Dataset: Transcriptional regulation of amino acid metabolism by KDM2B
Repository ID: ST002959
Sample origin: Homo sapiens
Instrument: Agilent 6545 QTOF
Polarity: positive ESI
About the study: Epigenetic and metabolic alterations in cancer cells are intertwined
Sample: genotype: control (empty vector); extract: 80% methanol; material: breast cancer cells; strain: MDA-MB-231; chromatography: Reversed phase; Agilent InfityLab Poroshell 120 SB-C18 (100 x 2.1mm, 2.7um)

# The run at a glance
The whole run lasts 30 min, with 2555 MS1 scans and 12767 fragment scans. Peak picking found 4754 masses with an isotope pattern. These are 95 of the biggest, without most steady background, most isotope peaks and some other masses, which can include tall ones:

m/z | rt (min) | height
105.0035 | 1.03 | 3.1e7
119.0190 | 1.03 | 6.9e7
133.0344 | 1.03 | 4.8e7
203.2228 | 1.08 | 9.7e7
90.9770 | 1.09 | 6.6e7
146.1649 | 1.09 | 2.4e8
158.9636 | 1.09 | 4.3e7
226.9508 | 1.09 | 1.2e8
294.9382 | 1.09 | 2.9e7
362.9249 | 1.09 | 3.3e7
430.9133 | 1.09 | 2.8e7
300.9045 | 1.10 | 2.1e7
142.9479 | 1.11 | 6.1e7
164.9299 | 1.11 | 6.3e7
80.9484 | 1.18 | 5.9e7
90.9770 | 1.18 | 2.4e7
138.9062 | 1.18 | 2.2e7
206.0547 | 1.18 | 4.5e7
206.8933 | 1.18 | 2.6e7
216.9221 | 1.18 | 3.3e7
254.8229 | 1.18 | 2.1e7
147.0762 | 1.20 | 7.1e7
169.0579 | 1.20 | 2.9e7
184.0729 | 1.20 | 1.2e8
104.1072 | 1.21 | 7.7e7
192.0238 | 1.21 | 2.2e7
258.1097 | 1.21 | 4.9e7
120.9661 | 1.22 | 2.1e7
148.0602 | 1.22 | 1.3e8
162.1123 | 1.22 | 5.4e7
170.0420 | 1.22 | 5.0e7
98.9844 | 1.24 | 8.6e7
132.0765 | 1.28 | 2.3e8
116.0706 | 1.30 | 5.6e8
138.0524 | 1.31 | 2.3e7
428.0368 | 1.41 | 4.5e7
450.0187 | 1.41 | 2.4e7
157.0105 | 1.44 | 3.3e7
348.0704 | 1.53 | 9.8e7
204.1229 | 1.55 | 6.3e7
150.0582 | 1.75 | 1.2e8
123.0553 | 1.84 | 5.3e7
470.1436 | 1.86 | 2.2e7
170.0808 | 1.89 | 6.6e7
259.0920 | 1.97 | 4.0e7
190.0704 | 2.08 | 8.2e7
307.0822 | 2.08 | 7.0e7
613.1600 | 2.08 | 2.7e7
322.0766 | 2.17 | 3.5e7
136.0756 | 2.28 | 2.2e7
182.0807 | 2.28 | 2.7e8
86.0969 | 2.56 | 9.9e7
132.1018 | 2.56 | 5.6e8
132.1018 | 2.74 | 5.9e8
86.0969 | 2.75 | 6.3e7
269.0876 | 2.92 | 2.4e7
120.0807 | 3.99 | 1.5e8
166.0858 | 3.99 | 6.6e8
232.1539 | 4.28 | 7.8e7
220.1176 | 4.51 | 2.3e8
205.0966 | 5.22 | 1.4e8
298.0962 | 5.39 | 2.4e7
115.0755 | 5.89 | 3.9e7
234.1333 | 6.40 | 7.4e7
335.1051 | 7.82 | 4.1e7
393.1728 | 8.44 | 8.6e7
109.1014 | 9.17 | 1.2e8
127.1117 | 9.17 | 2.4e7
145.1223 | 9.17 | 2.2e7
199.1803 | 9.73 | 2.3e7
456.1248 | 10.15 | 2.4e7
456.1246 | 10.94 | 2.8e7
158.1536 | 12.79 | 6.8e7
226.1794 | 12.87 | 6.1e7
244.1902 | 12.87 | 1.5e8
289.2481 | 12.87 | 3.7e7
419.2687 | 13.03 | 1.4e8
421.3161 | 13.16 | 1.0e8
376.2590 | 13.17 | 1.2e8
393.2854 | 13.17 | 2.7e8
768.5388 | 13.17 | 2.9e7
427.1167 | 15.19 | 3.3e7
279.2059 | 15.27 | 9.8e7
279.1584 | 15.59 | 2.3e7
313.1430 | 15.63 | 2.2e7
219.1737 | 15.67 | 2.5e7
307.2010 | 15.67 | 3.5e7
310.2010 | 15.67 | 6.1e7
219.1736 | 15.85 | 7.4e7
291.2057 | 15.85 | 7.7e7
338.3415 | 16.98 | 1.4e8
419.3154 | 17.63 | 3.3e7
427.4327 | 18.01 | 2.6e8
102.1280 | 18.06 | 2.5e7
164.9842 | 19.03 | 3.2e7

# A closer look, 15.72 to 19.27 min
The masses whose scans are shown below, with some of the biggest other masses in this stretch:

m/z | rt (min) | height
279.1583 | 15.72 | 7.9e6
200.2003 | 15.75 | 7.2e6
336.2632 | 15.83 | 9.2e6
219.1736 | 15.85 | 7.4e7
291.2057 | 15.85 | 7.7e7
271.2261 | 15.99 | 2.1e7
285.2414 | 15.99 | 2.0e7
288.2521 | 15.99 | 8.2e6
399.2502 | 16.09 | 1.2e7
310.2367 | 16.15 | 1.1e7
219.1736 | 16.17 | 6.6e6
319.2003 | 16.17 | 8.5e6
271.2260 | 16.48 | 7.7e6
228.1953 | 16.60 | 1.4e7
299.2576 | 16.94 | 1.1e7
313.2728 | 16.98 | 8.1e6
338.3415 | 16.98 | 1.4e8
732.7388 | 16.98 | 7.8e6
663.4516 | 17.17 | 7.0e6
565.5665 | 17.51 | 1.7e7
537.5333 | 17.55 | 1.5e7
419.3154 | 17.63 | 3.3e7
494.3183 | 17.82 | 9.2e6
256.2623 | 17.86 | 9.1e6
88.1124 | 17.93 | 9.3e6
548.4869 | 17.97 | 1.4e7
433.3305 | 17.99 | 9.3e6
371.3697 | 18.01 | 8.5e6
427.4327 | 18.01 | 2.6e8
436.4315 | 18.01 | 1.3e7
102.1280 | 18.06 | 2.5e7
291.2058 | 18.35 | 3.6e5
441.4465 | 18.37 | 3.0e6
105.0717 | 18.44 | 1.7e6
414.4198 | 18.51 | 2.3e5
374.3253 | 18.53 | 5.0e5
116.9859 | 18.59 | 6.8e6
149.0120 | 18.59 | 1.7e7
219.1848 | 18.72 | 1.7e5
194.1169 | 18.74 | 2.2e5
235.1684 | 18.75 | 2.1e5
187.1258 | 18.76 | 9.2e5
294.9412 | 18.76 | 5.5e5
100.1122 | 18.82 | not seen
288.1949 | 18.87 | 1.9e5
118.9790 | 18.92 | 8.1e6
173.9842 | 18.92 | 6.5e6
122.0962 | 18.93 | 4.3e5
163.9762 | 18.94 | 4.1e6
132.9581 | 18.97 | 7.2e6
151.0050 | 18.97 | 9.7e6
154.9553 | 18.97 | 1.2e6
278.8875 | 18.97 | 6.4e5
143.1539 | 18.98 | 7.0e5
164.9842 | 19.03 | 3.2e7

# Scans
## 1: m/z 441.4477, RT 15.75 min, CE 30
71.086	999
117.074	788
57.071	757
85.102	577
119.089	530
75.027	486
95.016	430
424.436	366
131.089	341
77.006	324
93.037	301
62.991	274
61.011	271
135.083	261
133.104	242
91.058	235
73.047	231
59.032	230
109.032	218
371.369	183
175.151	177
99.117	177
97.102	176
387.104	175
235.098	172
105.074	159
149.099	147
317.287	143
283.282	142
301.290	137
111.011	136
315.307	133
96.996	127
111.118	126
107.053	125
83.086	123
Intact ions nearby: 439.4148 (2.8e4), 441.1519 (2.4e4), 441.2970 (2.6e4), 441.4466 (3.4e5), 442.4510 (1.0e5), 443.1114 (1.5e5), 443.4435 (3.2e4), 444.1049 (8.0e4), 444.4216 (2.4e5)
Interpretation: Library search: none. No formula scored well. Small ions: 111.118 C8H15+, 99.117 C7H15+, 97.102 C7H13+, 85.102 C6H13+, 83.086 C6H11+, 71.086 C5H11+.

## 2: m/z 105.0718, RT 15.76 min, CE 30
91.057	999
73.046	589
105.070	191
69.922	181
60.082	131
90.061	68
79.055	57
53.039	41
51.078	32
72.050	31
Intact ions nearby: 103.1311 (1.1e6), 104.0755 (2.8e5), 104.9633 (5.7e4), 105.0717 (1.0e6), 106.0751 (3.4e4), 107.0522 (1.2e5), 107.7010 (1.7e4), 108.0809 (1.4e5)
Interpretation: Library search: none. No formula scored well. Mass differences fit CH4O to 73.046. Small ions: 79.055 C6H7+.

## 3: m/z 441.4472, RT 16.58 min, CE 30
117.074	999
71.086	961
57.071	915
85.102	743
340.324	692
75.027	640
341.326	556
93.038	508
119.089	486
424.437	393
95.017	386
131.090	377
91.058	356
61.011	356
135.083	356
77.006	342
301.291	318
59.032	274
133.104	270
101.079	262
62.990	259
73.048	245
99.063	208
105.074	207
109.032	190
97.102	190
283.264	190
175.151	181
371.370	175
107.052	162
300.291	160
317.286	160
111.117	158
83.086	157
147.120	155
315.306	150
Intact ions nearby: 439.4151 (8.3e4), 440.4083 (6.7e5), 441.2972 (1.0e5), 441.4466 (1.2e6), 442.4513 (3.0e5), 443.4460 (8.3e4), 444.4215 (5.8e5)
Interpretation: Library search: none. No formula scored well. Small ions: 111.117 C8H15+, 97.102 C7H13+, 85.102 C6H13+, 83.086 C6H11+, 71.086 C5H11+.

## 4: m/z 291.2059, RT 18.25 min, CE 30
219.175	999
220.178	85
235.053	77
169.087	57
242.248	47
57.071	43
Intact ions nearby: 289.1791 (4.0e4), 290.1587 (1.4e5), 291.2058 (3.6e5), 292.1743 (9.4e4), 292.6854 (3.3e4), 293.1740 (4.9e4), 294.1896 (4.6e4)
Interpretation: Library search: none. Tentative formulas, best first: C17H27N2O2+, score 0.44.

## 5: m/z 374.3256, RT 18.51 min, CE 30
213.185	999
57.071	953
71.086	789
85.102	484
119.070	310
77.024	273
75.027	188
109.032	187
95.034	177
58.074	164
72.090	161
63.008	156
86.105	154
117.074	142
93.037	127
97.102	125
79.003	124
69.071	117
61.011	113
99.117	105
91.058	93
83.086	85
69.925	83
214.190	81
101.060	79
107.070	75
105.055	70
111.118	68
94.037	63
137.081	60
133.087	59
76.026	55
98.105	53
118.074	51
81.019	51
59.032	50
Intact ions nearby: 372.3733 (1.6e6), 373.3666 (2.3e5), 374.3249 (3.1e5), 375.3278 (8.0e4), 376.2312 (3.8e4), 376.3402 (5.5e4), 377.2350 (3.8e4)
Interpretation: Ion C21H44NO4+, likely [M+NH4]+ of C21H40O4; structure open.
Assigned peaks:
- 57.071 C4H9+
- 63.008 CH3O3+
- 69.071 C5H9+
- 71.086 C5H11+
- 77.024 C2H5O3+
- 83.086 C6H11+
- 85.102 C6H13+
- 95.034 C2H7O4+
- 97.102 C7H13+
- 99.117 C7H15+
- 101.060 C5H9O2+
- 105.055 C4H9O3+
- 107.070 C4H11O3+
- 111.118 C8H15+
- 119.070 C5H11O3+
- 137.081 C5H13O4+
- 213.185 C13H25O2+

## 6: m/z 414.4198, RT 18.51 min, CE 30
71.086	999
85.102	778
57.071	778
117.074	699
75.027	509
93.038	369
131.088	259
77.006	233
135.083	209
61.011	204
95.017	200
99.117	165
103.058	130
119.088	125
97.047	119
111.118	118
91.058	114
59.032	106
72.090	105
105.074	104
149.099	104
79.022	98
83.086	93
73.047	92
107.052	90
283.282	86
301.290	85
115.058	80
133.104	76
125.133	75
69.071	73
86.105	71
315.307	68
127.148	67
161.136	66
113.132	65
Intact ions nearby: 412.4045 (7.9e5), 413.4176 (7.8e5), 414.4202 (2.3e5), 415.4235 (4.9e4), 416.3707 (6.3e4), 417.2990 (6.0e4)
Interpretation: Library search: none. No formula scored well. Small ions: 125.133 C9H17+, 111.118 C8H15+, 99.117 C7H15+, 85.102 C6H13+, 83.086 C6H11+.

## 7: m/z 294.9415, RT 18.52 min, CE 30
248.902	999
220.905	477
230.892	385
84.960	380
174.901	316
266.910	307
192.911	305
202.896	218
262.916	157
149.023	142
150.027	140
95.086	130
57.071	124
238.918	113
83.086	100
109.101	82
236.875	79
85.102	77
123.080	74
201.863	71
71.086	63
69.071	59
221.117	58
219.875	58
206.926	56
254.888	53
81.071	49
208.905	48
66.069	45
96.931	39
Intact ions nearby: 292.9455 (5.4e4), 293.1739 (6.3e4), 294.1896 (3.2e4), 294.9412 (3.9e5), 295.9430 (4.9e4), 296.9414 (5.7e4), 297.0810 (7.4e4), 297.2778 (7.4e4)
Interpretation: Likely salt cluster ion.

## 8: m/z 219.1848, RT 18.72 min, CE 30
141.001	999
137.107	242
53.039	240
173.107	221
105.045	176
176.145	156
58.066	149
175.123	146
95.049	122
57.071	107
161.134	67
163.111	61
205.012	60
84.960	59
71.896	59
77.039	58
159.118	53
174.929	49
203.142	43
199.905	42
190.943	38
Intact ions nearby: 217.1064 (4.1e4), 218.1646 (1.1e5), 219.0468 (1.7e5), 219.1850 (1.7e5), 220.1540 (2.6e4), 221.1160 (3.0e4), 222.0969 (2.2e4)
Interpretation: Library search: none. No formula scored well. Small ions: 161.134 C12H17+, 159.118 C12H15+, 105.045 C6H5N2+, 77.039 C6H5+.

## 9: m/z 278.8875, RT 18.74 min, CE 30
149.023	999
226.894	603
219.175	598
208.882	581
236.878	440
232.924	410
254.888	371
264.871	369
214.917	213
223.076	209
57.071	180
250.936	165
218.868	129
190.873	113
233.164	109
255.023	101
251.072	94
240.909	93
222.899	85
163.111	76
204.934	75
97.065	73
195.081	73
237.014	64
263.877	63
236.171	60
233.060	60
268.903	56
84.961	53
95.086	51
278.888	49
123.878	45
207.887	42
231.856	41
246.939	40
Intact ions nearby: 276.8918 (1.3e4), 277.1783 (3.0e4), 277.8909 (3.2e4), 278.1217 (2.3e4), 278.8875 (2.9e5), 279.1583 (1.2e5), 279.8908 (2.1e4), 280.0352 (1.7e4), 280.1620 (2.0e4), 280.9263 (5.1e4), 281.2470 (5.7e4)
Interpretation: Likely inorganic or metal-containing ion. This scan alone may not settle the call.

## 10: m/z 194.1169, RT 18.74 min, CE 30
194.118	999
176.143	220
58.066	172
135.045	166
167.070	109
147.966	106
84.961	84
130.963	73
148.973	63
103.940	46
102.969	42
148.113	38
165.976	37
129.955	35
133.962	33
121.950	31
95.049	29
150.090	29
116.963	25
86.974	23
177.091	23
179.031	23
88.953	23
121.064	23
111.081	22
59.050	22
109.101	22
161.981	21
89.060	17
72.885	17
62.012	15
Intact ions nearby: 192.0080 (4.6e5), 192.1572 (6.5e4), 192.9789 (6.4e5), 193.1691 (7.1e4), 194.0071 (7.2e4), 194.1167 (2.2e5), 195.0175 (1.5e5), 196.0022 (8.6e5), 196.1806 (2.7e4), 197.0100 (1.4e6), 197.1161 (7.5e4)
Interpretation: Ion C11H16NO2+, likely [M+H]+ of C11H15NO2; structure open.

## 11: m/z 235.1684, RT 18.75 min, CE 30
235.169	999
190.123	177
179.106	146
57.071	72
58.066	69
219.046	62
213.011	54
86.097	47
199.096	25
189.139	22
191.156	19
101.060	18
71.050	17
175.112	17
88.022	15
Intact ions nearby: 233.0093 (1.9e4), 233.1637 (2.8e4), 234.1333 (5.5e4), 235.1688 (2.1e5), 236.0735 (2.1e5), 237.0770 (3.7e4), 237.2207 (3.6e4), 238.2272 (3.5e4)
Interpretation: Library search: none. No formula scored well. Mass differences fit C4H8 to 179.106. Small ions: 101.060 C5H9O2+, 86.097 C5H12N+, 71.050 C4H7O+, 57.071 C4H9+. Commonly read as 86.097 (leucine or isoleucine immonium), though other structures fit.

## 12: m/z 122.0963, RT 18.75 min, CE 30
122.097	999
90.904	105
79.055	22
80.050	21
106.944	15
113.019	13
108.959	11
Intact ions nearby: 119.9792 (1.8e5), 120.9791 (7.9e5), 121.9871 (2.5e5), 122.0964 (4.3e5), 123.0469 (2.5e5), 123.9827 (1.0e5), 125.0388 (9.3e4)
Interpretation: The ion is C8H12N+.

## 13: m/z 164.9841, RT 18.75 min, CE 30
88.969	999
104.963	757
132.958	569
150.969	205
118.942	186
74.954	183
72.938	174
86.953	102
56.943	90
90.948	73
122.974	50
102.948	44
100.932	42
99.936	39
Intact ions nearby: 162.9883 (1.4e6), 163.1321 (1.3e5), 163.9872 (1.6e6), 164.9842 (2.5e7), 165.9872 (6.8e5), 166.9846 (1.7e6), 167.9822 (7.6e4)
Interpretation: Likely inorganic or metal-containing ion.

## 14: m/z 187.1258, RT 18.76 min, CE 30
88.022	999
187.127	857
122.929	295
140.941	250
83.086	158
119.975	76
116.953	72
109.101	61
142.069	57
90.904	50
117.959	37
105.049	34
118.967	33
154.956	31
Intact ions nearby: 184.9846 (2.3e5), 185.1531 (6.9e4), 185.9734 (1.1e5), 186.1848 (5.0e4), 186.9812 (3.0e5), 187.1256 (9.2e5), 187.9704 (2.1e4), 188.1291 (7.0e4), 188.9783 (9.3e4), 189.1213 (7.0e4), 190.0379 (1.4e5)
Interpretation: [M+H]+ of C9H18N2S; best candidate, uncertain: 3-cyclohexyl-1,1-dimethylthiourea, CN(C)C(=S)NC1CCCCC1.
Assigned peaks:
- 83.086 C6H11+
- 88.022 C3H6NS+ (loss of C6H13N)
- 109.101 C8H13+ (loss of CH6N2S)
- 142.069 C7H12NS+ (loss of C2H7N)
- 187.127 C9H19N2S+ precursor
Chance of each structure for C9H18N2S [M+H]+:
- 3-cyclohexyl-1,1-dimethylthiourea, CN(C)C(=S)NC1CCCCC1: 0.62
- other: 0.38

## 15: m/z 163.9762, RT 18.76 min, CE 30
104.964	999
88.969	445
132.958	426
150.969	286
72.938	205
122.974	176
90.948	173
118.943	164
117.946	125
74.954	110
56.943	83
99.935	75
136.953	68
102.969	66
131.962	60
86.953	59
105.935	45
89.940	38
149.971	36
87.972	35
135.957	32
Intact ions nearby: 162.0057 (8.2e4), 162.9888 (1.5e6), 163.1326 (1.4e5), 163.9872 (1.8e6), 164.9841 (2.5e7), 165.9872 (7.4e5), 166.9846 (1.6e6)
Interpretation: Likely inorganic or metal-containing ion.

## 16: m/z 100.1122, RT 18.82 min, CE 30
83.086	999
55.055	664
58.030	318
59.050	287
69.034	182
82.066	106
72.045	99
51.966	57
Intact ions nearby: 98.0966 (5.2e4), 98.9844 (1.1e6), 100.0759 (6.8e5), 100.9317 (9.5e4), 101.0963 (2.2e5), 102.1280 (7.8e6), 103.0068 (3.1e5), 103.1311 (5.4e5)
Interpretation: Putatively Cyclohexylamine (C6H13N, [M+H]+): NC1CCCCC1. Belongs to Organic nitrogen compounds > Organonitrogen compounds.
Assigned peaks:
- 55.055 C4H7+ (loss of C2H7N)
- 83.086 C6H11+ (loss of NH3)

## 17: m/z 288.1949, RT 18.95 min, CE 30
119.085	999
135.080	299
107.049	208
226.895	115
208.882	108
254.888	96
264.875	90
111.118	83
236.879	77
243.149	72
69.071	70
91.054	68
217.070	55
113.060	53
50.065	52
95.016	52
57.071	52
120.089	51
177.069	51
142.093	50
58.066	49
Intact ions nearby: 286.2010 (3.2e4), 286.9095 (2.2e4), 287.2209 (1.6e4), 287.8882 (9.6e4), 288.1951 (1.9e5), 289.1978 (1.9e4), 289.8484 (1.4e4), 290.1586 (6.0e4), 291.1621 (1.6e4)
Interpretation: Ion formula probably C18H26NO2+. This spectrum alone may not be enough to confirm it.
Assigned peaks:
- 57.071 C4H9+
- 69.071 C5H9+
- 91.054 C7H7+
- 107.049 C7H7O+
- 111.118 C8H15+
- 113.060 C6H9O2+
- 119.085 C9H11+
- 135.080 C9H11O+

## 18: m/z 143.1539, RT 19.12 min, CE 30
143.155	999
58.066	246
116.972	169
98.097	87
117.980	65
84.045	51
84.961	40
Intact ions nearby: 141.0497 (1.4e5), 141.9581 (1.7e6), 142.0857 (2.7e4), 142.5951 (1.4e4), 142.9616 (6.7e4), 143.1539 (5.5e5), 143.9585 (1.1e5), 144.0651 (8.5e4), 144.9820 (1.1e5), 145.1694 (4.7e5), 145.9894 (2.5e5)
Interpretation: The ion is C8H19N2+.
Assigned peaks:
- 58.066 C3H8N+ (loss of C5H11N)
- 98.097 C6H12N+ (loss of C2H7N)
- 143.155 C8H19N2+ precursor

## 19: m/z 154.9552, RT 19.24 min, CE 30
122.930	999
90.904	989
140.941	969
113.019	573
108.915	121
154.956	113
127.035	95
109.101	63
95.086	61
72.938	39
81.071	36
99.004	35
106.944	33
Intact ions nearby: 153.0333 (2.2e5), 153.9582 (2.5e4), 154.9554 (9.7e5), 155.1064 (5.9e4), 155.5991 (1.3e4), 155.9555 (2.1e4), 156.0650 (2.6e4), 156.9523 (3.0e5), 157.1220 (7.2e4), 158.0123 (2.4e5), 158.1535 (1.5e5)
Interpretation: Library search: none. No formula scored well. Mass differences fit CH4O to 122.930, C2H6O to 108.915.

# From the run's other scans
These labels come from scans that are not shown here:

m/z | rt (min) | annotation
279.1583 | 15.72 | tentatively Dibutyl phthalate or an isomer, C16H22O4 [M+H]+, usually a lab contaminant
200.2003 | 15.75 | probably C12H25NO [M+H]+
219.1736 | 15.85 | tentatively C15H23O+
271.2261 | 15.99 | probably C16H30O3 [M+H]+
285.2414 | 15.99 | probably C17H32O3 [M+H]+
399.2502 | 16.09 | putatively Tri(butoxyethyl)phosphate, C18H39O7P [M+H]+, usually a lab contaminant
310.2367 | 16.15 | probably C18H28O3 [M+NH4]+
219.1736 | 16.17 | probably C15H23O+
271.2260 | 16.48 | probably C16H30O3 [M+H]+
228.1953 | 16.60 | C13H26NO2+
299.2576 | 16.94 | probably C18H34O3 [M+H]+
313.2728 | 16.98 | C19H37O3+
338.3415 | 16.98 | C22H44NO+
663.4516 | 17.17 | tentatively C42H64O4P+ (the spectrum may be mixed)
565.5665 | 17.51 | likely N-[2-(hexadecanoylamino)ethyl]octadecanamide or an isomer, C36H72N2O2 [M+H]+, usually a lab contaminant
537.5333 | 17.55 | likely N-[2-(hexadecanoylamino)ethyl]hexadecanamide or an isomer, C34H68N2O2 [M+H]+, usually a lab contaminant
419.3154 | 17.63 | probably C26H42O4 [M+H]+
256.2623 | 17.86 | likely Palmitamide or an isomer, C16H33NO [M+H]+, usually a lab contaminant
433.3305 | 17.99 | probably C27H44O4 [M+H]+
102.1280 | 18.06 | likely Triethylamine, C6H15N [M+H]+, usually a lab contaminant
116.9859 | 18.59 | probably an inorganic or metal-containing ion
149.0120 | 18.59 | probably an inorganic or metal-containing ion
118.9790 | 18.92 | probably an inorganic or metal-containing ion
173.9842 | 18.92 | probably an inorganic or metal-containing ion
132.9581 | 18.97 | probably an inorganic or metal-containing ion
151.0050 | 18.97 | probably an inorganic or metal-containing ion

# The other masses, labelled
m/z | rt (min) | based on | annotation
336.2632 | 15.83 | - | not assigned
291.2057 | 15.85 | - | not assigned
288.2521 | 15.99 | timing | probably [M+NH4]+ of the molecule that gives 271.2261 (C16H30O3)
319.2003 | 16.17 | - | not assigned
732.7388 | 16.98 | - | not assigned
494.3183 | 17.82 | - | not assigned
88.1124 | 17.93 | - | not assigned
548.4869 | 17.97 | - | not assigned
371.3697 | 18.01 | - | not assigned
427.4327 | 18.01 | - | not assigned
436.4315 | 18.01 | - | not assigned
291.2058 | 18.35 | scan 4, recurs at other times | not assigned (perhaps background, or a peak's tail)
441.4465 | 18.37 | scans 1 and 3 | not assigned
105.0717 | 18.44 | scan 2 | not assigned
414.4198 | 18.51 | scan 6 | not assigned
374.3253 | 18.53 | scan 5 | probably C21H40O4 [M+NH4]+
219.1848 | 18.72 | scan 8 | not assigned
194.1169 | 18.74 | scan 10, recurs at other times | probably C11H15NO2 [M+H]+ (perhaps background, or a peak's tail)
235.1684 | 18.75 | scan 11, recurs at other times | not assigned (perhaps background, or a peak's tail)
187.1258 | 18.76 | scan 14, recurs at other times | tentatively 3-cyclohexyl-1,1-dimethylthiourea, C9H18N2S [M+H]+ (perhaps background, or a peak's tail)
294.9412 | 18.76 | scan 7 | probably a salt cluster ion
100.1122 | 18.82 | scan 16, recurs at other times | putatively Cyclohexylamine, C6H13N [M+H]+, usually a lab contaminant (not in the survey scan, so doubtful) (perhaps background, or a peak's tail)
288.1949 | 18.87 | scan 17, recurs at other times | tentatively C18H26NO2+ (perhaps background, or a peak's tail)
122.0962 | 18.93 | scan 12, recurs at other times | probably C8H12N+ (perhaps background, or a peak's tail)
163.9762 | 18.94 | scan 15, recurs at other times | probably an inorganic or metal-containing ion (perhaps background, or a peak's tail)
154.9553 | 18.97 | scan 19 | not assigned
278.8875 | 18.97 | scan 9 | probably an inorganic or metal-containing ion
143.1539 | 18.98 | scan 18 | C8H19N2+
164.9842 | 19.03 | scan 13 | probably an inorganic or metal-containing ion

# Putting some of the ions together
- At 15.99 min, 2 masses probably come from one molecule, C16H30O3: 271.2261 [M+H]+ and 288.2521 [M+NH4]+.